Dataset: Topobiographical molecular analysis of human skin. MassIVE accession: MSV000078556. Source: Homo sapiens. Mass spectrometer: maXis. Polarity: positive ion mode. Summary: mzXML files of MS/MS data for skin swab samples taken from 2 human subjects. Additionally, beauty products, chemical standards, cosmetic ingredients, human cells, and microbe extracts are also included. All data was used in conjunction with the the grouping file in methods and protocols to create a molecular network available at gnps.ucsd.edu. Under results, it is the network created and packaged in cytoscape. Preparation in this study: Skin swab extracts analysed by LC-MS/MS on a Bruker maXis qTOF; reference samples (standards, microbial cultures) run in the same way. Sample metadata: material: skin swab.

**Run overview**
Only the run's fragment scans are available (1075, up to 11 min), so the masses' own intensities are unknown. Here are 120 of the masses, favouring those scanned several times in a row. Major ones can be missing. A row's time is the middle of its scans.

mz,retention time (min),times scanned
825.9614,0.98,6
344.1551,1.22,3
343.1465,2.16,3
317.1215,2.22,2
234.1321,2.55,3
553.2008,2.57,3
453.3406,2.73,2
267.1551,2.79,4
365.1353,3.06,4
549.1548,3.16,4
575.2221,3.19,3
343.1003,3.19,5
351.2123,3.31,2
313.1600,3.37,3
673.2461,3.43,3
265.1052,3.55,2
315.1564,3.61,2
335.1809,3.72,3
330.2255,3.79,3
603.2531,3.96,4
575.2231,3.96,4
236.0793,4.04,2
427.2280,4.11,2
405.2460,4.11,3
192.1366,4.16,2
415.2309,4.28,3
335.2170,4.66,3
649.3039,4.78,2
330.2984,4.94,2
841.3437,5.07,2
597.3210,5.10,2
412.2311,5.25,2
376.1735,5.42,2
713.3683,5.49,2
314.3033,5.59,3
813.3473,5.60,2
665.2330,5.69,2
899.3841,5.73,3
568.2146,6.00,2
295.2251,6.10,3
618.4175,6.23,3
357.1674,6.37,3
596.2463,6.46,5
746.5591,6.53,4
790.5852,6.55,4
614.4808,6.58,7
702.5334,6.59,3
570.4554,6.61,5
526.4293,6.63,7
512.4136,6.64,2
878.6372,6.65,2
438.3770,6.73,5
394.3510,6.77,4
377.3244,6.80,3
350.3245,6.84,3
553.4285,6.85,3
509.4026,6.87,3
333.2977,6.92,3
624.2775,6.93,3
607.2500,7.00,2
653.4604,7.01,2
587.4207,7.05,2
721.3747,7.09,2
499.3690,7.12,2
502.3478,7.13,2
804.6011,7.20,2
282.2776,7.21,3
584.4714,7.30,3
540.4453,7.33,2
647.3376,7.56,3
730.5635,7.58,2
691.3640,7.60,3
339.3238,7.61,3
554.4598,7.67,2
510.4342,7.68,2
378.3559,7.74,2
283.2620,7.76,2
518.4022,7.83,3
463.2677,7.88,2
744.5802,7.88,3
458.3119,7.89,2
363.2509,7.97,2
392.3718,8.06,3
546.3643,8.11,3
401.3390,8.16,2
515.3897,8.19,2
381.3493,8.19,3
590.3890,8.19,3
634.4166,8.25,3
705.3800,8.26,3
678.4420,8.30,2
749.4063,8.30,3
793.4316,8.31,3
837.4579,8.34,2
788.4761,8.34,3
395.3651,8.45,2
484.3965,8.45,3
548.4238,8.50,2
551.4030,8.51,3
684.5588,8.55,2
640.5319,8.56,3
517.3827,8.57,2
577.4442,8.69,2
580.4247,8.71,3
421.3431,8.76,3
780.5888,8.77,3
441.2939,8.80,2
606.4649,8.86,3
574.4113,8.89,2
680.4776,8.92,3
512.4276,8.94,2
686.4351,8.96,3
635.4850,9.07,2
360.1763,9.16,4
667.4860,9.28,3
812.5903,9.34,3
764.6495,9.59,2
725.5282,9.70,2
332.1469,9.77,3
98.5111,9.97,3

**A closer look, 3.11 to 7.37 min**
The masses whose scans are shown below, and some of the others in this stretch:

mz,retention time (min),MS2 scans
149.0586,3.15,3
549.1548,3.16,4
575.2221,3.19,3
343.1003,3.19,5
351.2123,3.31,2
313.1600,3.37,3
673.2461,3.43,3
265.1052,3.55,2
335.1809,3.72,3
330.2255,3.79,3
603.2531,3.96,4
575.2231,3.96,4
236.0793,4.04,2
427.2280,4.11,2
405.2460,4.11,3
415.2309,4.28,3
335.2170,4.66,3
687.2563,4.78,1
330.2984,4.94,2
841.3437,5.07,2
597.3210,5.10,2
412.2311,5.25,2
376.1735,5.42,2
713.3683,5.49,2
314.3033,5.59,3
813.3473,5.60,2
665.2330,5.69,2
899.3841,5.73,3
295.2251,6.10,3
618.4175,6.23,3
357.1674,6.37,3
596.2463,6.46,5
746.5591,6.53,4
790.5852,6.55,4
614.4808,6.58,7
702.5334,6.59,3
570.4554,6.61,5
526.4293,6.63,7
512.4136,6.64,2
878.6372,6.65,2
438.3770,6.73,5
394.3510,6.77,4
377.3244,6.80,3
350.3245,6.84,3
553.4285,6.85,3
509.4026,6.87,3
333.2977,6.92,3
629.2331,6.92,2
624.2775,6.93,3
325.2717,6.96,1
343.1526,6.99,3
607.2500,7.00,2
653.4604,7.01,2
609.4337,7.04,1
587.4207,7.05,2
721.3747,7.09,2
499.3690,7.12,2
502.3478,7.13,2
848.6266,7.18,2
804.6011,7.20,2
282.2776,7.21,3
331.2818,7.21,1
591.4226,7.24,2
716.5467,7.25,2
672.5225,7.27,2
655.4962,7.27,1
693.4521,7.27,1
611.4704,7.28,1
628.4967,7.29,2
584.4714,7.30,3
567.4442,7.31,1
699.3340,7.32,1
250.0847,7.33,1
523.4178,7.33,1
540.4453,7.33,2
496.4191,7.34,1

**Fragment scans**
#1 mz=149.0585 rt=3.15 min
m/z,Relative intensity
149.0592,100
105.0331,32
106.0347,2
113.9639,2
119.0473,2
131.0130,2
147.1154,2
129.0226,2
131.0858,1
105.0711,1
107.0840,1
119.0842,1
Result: Ion formula probably C9H9O2+. May be an in-source fragment.
Fragment ions: 149.0592: precursor; 119.0473: C8H7O+ (CH2O lost); 105.0711: C8H9+ (CO2 lost); 105.0331: C7H5O+ (C2H4O lost)

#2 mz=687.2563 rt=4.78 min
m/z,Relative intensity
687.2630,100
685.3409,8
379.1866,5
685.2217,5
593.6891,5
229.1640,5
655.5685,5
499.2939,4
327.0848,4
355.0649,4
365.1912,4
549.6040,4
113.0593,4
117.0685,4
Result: C30H48KO15+; most likely C30H48O15 as [M+K]+. No structure assigned. This ion alone may not settle the call.
Fragment ions: 687.2630: precursor; 379.1866: C19H32KO5+; 117.0685: C9H9+; 113.0593: C6H9O2+

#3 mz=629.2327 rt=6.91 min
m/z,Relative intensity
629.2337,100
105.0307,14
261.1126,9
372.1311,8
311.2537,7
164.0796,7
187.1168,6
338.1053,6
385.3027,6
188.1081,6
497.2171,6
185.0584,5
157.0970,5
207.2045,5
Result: Composition C34H38NaO10+; not identified further. This ion alone may not settle the call.

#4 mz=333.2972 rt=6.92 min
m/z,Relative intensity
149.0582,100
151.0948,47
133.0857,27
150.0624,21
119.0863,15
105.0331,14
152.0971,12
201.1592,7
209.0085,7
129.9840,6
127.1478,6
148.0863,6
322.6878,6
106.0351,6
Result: Composition C19H41O4+; not identified further. A better scan would help confirm this. Much of the strong signal is not assigned to this ion.

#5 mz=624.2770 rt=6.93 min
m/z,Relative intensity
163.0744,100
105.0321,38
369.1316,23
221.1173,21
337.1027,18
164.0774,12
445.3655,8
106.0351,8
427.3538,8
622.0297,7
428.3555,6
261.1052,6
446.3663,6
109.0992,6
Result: C34H42NO10+; most likely C34H38O10 as [M+NH4]+. No structure assigned. Likely class: Benzene and substituted derivatives. A better scan would help confirm this.
Fragment ions: 369.1316: C21H21O6+; 221.1173: C13H17O3+; 163.0744: C10H11O2+; 109.0992: C8H13+; 105.0321: C7H5O+

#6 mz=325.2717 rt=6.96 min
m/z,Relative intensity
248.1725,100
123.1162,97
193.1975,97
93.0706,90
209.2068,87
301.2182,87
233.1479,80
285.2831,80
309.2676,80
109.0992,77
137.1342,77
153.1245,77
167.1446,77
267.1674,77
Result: Ion formula probably C20H37O3+. A better scan would help confirm this.

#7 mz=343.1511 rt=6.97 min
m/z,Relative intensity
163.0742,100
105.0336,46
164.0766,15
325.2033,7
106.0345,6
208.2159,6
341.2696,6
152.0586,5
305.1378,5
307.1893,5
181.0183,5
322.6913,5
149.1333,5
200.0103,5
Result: Tentatively Di(propylene glycol) dibenzoate, CC(COCC(C)OC(=O)c1ccccc1)OC(=O)c1ccccc1 or a related isomer (C20H22O5, [M+H]+). A better scan would help confirm this.
Fragment ions: 305.1378: C17H21O5+ (C3H2 lost); 163.0742: C10H11O2+ (C10H12O3 lost); 149.1333: C11H17+ (C9H6O5 lost); 105.0336: C7H5O+
Ranked candidates for C20H22O5 [M+H]+: 0.33 Di(propylene glycol) dibenzoate, CC(COCC(C)OC(=O)c1ccccc1)OC(=O)c1ccccc1; 0.19 2-(2-benzoyloxypropoxy)propyl benzoate, CC(COC(=O)c1ccccc1)OCC(C)OC(=O)c1ccccc1; 0.10 3-(3-benzoyloxypropoxy)propyl benzoate, O=C(OCCCOCCCOC(=O)c1ccccc1)c1ccccc1; 0.03 3-(2-benzoyloxypropoxy)propyl benzoate, CC(COCCCOC(=O)c1ccccc1)OC(=O)c1ccccc1; 0.35 not listed

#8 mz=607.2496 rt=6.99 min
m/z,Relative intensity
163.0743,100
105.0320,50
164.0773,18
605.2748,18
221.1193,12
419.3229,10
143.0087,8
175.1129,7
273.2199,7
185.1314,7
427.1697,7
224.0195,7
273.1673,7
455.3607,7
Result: Elutes with scan 5, and together they fit one molecule, C34H38O10, as [M+NH4]+ there and [M+H]+ here. That would make the ion C34H39O10+.
Fragment ions: 273.2199: C19H29O+; 273.1673: C14H25O5+; 185.1314: C14H17+; 163.0743: C10H11O2+; 105.0320: C7H5O+

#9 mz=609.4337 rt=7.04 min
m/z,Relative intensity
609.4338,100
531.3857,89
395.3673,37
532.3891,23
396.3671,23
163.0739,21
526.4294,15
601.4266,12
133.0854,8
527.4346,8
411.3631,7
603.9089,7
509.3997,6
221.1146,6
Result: Ion formula probably C35H61O8+. This ion alone may not settle the call.
Fragment ions: 609.4338: precursor; 531.3857: C29H55O8+ (C6H6 lost); 411.3631: C29H47O+ (C6H14O7 lost); 395.3673: C29H47+; 221.1146: C13H17O3+; 163.0739: C10H11O2+

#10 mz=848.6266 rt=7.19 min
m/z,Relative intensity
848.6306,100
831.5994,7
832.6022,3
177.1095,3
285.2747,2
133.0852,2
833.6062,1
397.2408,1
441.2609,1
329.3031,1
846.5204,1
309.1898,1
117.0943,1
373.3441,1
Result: Composition C42H90NO15+; not identified further. Likely class: Organooxygen compounds. A better scan would help confirm this.
Fragment ions: 848.6306: precursor; 831.5994: C42H87O15+ (NH3 lost); 441.2609: C27H37O5+; 397.2408: C18H37O9+; 373.3441: C26H45O+; 329.3031: C20H41O3+; 309.1898: C14H29O7+; 285.2747: C18H37O2+; 177.1095: C8H17O4+; 133.0852: C6H13O3+

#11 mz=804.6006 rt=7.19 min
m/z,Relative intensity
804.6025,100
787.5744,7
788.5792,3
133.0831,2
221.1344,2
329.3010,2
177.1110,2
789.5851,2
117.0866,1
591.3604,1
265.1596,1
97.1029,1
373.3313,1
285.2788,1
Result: C40H86NO14+; most likely C40H82O14 as [M+NH4]+. No structure assigned. Likely class: Organooxygen compounds. A better scan would help confirm this.
Fragment ions: 804.6025: precursor; 787.5744: C40H83O14+ (NH3 lost); 591.3604: C26H55O14+; 373.3313: C22H45O4+; 329.3010: C20H41O3+; 285.2788: C18H37O2+; 265.1596: C19H21O+; 177.1110: C8H17O4+
Ranked candidates for C40H82O14 [M+NH4]+: 0.33 CCCCCCCCCCCCCCOCCOCCOCCOCCOCCOCCOCCOCCOCCOCCOCCOCCOCCO; 0.67 not listed

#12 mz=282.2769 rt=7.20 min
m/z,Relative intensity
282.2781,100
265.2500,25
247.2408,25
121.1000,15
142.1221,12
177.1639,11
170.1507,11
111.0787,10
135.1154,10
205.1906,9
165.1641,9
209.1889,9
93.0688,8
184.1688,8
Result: C18H36NO+; most likely C18H35NO as [M+H]+. No structure assigned.
Fragment ions: 282.2781: precursor; 265.2500: C18H33O+ (NH3 lost); 247.2408: C18H31+ (H2O + NH3 lost); 209.1889: C14H25O+ (C4H11N lost); 184.1688: C11H22NO+ (C7H14 lost); 165.1641: C12H21+ (C6H15NO lost); 142.1221: C8H16NO+ (C10H20 lost); 135.1154: C10H15+; 121.1000: C9H13+; 111.0787: C7H11O+ (C11H25N lost); 93.0688: C7H9+

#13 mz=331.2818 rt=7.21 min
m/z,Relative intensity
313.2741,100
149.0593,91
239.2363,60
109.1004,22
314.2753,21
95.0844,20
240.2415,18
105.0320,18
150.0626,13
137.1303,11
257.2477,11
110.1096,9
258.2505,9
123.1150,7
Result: Ion formula probably C19H39O4+. A better scan would help confirm this.
Fragment ions: 313.2741: C19H37O3+ (H2O lost); 257.2477: C16H33O2+ (C3H6O2 lost); 239.2363: C16H31O+ (C3H8O3 lost); 137.1303: C10H17+; 123.1150: C9H15+; 109.1004: C8H13+; 95.0844: C7H11+

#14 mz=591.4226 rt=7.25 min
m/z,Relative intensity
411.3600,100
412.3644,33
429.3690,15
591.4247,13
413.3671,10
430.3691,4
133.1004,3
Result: Tentatively CCC(CCC(C)C1CCC2C3C(=O)C=C4CC(OC5OC(CO)C(O)C(O)C5O)CCC4(C)C3CCC12C)C(C)C or a related isomer (C35H58O7, [M+H]+).
Fragment ions: 591.4247: precursor; 429.3690: C29H49O2+ (C6H10O5 lost); 411.3600: C29H47O+ (C6H12O6 lost)

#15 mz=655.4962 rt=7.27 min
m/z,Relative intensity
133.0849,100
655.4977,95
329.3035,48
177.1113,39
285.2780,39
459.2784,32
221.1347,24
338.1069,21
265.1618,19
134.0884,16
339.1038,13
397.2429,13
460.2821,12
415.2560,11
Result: C34H71O11+; most likely C34H70O11 as [M+H]+. No structure assigned.
Fragment ions: 655.4977: precursor; 459.2784: C20H43O11+ (C14H28 lost); 415.2560: C18H39O10+; 397.2429: C18H37O9+; 329.3035: C20H41O3+; 285.2780: C18H37O2+; 265.1618: C12H25O6+; 221.1347: C10H21O5+; 177.1113: C8H17O4+; 133.0849: C6H13O3+
Ranked candidates for C34H70O11 [M+H]+: 0.38 CCCCCCCCCCCCCCOCCOCCOCCOCCOCCOCCOCCOCCOCCOCCO; 0.62 not listed

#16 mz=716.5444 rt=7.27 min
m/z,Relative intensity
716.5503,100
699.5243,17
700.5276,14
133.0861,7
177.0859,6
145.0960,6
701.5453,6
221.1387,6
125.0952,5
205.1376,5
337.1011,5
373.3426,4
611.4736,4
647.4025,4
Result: Ion formula probably C36H78NO12+. A better scan would help confirm this.

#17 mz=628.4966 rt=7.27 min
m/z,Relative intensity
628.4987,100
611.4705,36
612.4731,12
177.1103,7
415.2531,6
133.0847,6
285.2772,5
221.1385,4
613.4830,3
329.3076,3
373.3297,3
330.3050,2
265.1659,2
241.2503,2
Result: Tentatively CCCCCCCCCCCCCCOCCOCCOCCOCCOCCOCCOCCOCCOCCO or a related isomer (C32H66O10, [M+NH4]+). Likely class: Organooxygen compounds.
Fragment ions: 628.4987: precursor; 611.4705: C32H67O10+ (NH3 lost); 415.2531: C18H39O10+; 285.2772: C18H37O2+; 241.2503: C16H33O+; 221.1385: C10H21O5+; 177.1103: C8H17O4+; 133.0847: C6H13O3+

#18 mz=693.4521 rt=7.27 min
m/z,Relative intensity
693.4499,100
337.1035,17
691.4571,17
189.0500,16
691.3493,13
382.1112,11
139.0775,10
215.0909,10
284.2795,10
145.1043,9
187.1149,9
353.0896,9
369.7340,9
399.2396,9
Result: Appears at about the same time as scan 15, and together they fit one molecule, C34H70O11, as [M+H]+ there and [M+K]+ here. That would make the ion C34H70KO11+.

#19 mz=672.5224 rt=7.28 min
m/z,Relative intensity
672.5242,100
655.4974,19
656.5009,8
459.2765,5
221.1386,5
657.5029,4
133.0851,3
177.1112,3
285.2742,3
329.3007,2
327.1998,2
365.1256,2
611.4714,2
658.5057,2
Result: Appears at about the same time as scan 15, and together they fit one molecule, C34H70O11, as [M+H]+ there and [M+NH4]+ here. The ion is then C34H74NO11+.
Fragment ions: 672.5242: precursor; 655.4974: C34H71O11+ (NH3 lost); 611.4714: C32H67O10+ (C2H7NO lost); 459.2765: C20H43O11+; 329.3007: C20H41O3+; 327.1998: C14H31O8+; 285.2742: C18H37O2+; 221.1386: C10H21O5+; 177.1112: C8H17O4+; 133.0851: C6H13O3+

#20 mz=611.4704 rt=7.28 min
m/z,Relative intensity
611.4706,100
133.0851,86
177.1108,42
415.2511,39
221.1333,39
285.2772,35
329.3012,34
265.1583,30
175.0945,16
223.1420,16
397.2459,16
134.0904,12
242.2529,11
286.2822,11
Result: Appears at about the same time as scan 17, and the two masses fit one molecule, C32H66O10, as [M+NH4]+ there and [M+H]+ here. So this ion is probably C32H67O10+.
Fragment ions: 611.4706: precursor; 415.2511: C18H39O10+ (C14H28 lost); 329.3012: C20H41O3+; 285.2772: C18H37O2+; 265.1583: C19H21O+; 221.1333: C17H17+; 177.1108: C8H17O4+; 175.0945: C8H15O4+; 133.0851: C6H13O3+
Ranked candidates for C32H66O10 [M+H]+: 0.38 CCCCCCCCCCCCCCOCCOCCOCCOCCOCCOCCOCCOCCOCCO; 0.06 CC(C)(C)OCCCCCCCCCCCCOCCOCCOCCOCCOCCOCCOCCOCCO; 0.04 CCCCCCCCCCCCOCCC(C)OCCOCCOCCOCCOCCOCCOCCOCCO; 0.04 CCCCCCCCCCCCOCCCCOCCOCCOCCOCCOCCOCCOCCOCCO; 0.48 not listed

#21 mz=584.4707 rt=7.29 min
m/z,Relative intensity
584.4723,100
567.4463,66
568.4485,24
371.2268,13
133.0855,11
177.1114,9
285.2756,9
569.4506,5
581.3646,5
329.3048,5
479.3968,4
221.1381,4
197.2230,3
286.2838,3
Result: Tentatively CCCCCCCCCCCCCCOCCOCCOCCOCCOCCOCCOCCOCCO or a related isomer (C30H62O9, [M+NH4]+). Likely class: Organooxygen compounds.
Fragment ions: 584.4723: precursor; 567.4463: C30H63O9+ (NH3 lost); 479.3968: C26H55O7+ (C4H11NO2 lost); 371.2268: C16H35O9+; 285.2756: C18H37O2+; 221.1381: C10H21O5+; 197.2230: C14H29+; 177.1114: C8H17O4+; 133.0855: C6H13O3+

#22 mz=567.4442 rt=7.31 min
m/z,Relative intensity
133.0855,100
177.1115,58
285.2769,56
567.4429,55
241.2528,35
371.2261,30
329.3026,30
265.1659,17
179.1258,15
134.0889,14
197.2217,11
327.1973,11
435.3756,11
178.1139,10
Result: Comes out with scan 21, and the two masses fit one molecule, C30H62O9, as [M+NH4]+ there and [M+H]+ here. So this ion is probably C30H63O9+.
Fragment ions: 567.4429: precursor; 371.2261: C16H35O9+ (C14H28 lost); 329.3026: C20H41O3+; 327.1973: C14H31O8+; 285.2769: C18H37O2+; 265.1659: C12H25O6+; 241.2528: C16H33O+; 179.1258: C8H19O4+; 177.1115: C8H17O4+; 133.0855: C6H13O3+
Ranked candidates for C30H62O9 [M+H]+: 0.43 CCCCCCCCCCCCCCOCCOCCOCCOCCOCCOCCOCCOCCO; 0.06 CC(C)(C)OCCCCCCCCCCCCOCCOCCOCCOCCOCCOCCOCCO; 0.51 not listed

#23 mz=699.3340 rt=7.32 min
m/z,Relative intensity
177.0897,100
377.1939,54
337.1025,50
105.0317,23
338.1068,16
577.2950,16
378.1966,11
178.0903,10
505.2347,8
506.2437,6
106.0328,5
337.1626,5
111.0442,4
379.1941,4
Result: Ion formula probably C38H51O12+. This ion alone may not settle the call.
Fragment ions: 577.2950: C31H45O10+ (C7H6O2 lost); 505.2347: C27H37O9+ (C11H14O3 lost); 379.1941: C17H31O9+; 377.1939: C21H29O6+; 337.1626: C18H25O6+; 177.0897: C11H13O2+; 111.0442: C6H7O2+; 105.0317: C7H5O+

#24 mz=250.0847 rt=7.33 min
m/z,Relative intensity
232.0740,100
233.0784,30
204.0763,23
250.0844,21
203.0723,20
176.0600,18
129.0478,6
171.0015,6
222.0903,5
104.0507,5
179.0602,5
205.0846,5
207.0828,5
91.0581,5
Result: C16H12NO2+; most likely C16H11NO2 as [M+H]+. No structure assigned. A better scan would help confirm this.
Fragment ions: 250.0844: precursor; 232.0740: C16H10NO+ (H2O lost); 222.0903: C15H12NO+ (CO lost); 104.0507: C7H6N+ (C9H6O2 lost)

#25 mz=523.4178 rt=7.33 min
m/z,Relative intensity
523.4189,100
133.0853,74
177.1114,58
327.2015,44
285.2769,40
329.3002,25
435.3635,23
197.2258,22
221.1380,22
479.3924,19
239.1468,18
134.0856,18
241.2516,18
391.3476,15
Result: Ion formula probably C28H59O8+.
Fragment ions: 523.4189: precursor; 479.3924: C26H55O7+ (C2H4O lost); 435.3635: C24H51O6+ (C4H8O2 lost); 329.3002: C20H41O3+ (C8H18O5 lost); 327.2015: C14H31O8+ (C14H28 lost); 285.2769: C18H37O2+; 241.2516: C16H33O+; 239.1468: C10H23O6+; 197.2258: C14H29+
Ranked candidates for C28H58O8 [M+H]+: 0.38 CCCCCCCCCCCCCCOCCOCCOCCOCCOCCOCCOCCO; 0.62 not listed

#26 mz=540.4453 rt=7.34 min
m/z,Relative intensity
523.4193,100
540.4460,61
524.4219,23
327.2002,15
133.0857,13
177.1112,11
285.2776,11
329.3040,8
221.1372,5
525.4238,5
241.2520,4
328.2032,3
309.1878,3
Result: Tentatively CCCCCCCCCCCCCCOCCOCCOCCOCCOCCOCCOCCO or a related isomer (C28H58O8, [M+NH4]+). Likely class: Organooxygen compounds.
Fragment ions: 540.4460: precursor; 523.4193: C28H59O8+ (NH3 lost); 327.2002: C14H31O8+; 285.2776: C18H37O2+

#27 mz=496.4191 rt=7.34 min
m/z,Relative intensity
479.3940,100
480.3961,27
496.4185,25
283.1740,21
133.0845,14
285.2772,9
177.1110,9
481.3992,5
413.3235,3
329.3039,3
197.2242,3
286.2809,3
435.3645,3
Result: Tentatively 3,6,9,12,15,18-Hexaoxadotriacontan-1-ol, CCCCCCCCCCCCCCOCCOCCOCCOCCOCCOCCO or a related isomer (C26H54O7, [M+NH4]+). Likely class: Organooxygen compounds.
Fragment ions: 496.4185: precursor; 479.3940: C26H55O7+ (NH3 lost); 283.1740: C12H27O7+

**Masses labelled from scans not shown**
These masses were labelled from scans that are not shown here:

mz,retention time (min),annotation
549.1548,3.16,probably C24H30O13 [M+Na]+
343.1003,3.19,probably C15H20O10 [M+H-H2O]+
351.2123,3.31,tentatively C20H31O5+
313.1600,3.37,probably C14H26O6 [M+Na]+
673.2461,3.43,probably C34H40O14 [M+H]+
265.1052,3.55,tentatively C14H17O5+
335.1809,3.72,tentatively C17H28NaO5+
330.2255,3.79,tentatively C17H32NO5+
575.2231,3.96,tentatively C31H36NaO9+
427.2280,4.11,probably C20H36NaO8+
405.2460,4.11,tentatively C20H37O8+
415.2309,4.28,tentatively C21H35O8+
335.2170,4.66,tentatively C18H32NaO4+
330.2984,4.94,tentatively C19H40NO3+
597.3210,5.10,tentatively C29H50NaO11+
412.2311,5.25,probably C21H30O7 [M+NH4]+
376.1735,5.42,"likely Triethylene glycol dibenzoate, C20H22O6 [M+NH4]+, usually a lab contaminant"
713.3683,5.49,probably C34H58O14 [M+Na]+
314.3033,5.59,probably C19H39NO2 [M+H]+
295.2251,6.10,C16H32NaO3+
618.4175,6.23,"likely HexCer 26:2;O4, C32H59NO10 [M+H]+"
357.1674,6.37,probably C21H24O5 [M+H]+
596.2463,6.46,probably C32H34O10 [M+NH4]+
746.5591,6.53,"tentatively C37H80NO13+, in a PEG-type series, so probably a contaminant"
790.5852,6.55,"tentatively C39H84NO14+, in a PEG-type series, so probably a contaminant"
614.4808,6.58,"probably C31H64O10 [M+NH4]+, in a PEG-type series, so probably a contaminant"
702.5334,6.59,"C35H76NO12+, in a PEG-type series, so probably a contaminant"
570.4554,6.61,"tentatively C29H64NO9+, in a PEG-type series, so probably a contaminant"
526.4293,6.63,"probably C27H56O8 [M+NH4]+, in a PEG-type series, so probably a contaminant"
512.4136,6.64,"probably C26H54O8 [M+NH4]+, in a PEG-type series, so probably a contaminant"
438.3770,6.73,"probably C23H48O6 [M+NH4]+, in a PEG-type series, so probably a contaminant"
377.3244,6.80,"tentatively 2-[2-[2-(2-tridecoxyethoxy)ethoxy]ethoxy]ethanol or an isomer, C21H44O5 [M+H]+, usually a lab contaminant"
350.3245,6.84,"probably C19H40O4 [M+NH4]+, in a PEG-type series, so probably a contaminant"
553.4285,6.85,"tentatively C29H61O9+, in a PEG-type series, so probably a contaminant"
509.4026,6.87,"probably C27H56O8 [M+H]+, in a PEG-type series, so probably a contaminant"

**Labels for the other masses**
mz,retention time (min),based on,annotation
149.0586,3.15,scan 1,tentatively C9H9O2+
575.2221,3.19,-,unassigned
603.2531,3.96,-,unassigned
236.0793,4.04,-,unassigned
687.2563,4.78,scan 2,probably C30H48O15 [M+K]+
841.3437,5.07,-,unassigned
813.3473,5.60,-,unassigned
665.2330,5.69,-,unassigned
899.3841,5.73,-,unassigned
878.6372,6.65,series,"probably an ethoxylated polymer, one of a series 44.026 Da apart in neutral mass"
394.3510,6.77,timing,"probably [M+NH4]+ of the molecule that gives 377.3244 (C21H44O5), usually a lab contaminant"
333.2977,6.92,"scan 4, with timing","probably [M+H]+ of the molecule that gives 350.3245 (C19H40O4), in a PEG-type series, so probably a contaminant"
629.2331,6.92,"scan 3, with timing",probably [M+Na]+ of the molecule that gives 624.2775 (C34H38O10)
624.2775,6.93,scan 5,probably C34H38O10 [M+NH4]+
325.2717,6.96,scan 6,tentatively C20H37O3+
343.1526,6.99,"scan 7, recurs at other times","tentatively Di(propylene glycol) dibenzoate or an isomer, C20H22O5 [M+H]+, usually a lab contaminant (perhaps background, or a peak's tail)"
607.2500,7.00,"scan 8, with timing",probably [M+H]+ of the molecule that gives 624.2775 (C34H38O10)
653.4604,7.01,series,"probably an ethoxylated polymer, one of a series 44.026 Da apart in neutral mass"
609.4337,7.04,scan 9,"tentatively C35H61O8+, in a PEG-type series, so probably a contaminant"
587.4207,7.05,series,"probably an ethoxylated polymer, one of a series 44.026 Da apart in neutral mass"
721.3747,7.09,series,"probably an ethoxylated polymer, one of a series 44.026 Da apart in neutral mass"
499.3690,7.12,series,"probably an ethoxylated polymer, one of a series 44.026 Da apart in neutral mass"
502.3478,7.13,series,"probably an ethoxylated polymer, one of a series 44.026 Da apart in neutral mass"
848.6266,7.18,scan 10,probably C42H90NO15+
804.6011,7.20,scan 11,probably C40H82O14 [M+NH4]+
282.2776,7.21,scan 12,probably C18H35NO [M+H]+
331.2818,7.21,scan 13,tentatively C19H39O4+
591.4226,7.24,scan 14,"tentatively CCC(CCC(C)C1CCC2C3C(=O)C=C4CC(OC5OC(CO)C(O)C(O)C5O)CCC4(C)C3CCC12C)C(C)C or an isomer, C35H58O7 [M+H]+"
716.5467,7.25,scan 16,"tentatively C36H78NO12+, in a PEG-type series, so probably a contaminant"
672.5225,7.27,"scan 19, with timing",probably [M+NH4]+ of the molecule that gives 655.4962 (C34H70O11)
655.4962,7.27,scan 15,probably C34H70O11 [M+H]+
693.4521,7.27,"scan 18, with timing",probably [M+K]+ of the molecule that gives 655.4962 (C34H70O11)
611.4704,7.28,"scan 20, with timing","probably [M+H]+ of the molecule that gives 628.4967 (tentatively CCCCCCCCCCCCCCOCCOCCOCCOCCOCCOCCOCCOCCOCCO or an isomer), usually a lab contaminant"
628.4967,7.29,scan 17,"tentatively CCCCCCCCCCCCCCOCCOCCOCCOCCOCCOCCOCCOCCOCCO or an isomer, C32H66O10 [M+NH4]+, usually a lab contaminant"
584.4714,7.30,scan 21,"tentatively CCCCCCCCCCCCCCOCCOCCOCCOCCOCCOCCOCCOCCO or an isomer, C30H62O9 [M+NH4]+, usually a lab contaminant"
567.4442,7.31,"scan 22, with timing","probably [M+H]+ of the molecule that gives 584.4714 (tentatively CCCCCCCCCCCCCCOCCOCCOCCOCCOCCOCCOCCOCCO or an isomer), usually a lab contaminant"
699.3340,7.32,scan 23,tentatively C38H51O12+
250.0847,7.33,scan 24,probably C16H11NO2 [M+H]+
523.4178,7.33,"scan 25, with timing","probably [M+H]+ of the molecule that gives 540.4453 (tentatively CCCCCCCCCCCCCCOCCOCCOCCOCCOCCOCCOCCO or an isomer), usually a lab contaminant"
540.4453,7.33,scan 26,"tentatively CCCCCCCCCCCCCCOCCOCCOCCOCCOCCOCCOCCO or an isomer, C28H58O8 [M+NH4]+, usually a lab contaminant"
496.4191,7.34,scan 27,"tentatively 3,6,9,12,15,18-Hexaoxadotriacontan-1-ol or an isomer, C26H54O7 [M+NH4]+, usually a lab contaminant"

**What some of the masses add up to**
- At 6.80 min, 2 masses probably come from one molecule, tentatively 2-[2-[2-(2-tridecoxyethoxy)ethoxy]ethoxy]ethanol or an isomer (C21H44O5), usually a lab contaminant: 377.3244 [M+H]+ and 394.3510 [M+NH4]+.
- At 6.84 min, 2 masses probably come from one molecule, C19H40O4, in a PEG-type series, so probably a contaminant: 350.3245 [M+NH4]+ and 333.2977 [M+H]+.
- At 6.93 min, 3 masses probably come from one molecule, C34H38O10: 624.2775 [M+NH4]+, 607.2500 [M+H]+ and 629.2331 [M+Na]+.
- At 7.27 min, 3 masses probably come from one molecule, C34H70O11: 655.4962 [M+H]+, 672.5225 [M+NH4]+ and 693.4521 [M+K]+.
- At 7.29 min, 2 masses probably come from one molecule, tentatively CCCCCCCCCCCCCCOCCOCCOCCOCCOCCOCCOCCOCCOCCO or an isomer (C32H66O10), usually a lab contaminant: 628.4967 [M+NH4]+ and 611.4704 [M+H]+.
- At 7.30 min, 2 masses probably come from one molecule, tentatively CCCCCCCCCCCCCCOCCOCCOCCOCCOCCOCCOCCOCCO or an isomer (C30H62O9), usually a lab contaminant: 584.4714 [M+NH4]+ and 567.4442 [M+H]+.
- At 7.33 min, 2 masses probably come from one molecule, tentatively CCCCCCCCCCCCCCOCCOCCOCCOCCOCCOCCOCCO or an isomer (C28H58O8), usually a lab contaminant: 540.4453 [M+NH4]+ and 523.4178 [M+H]+.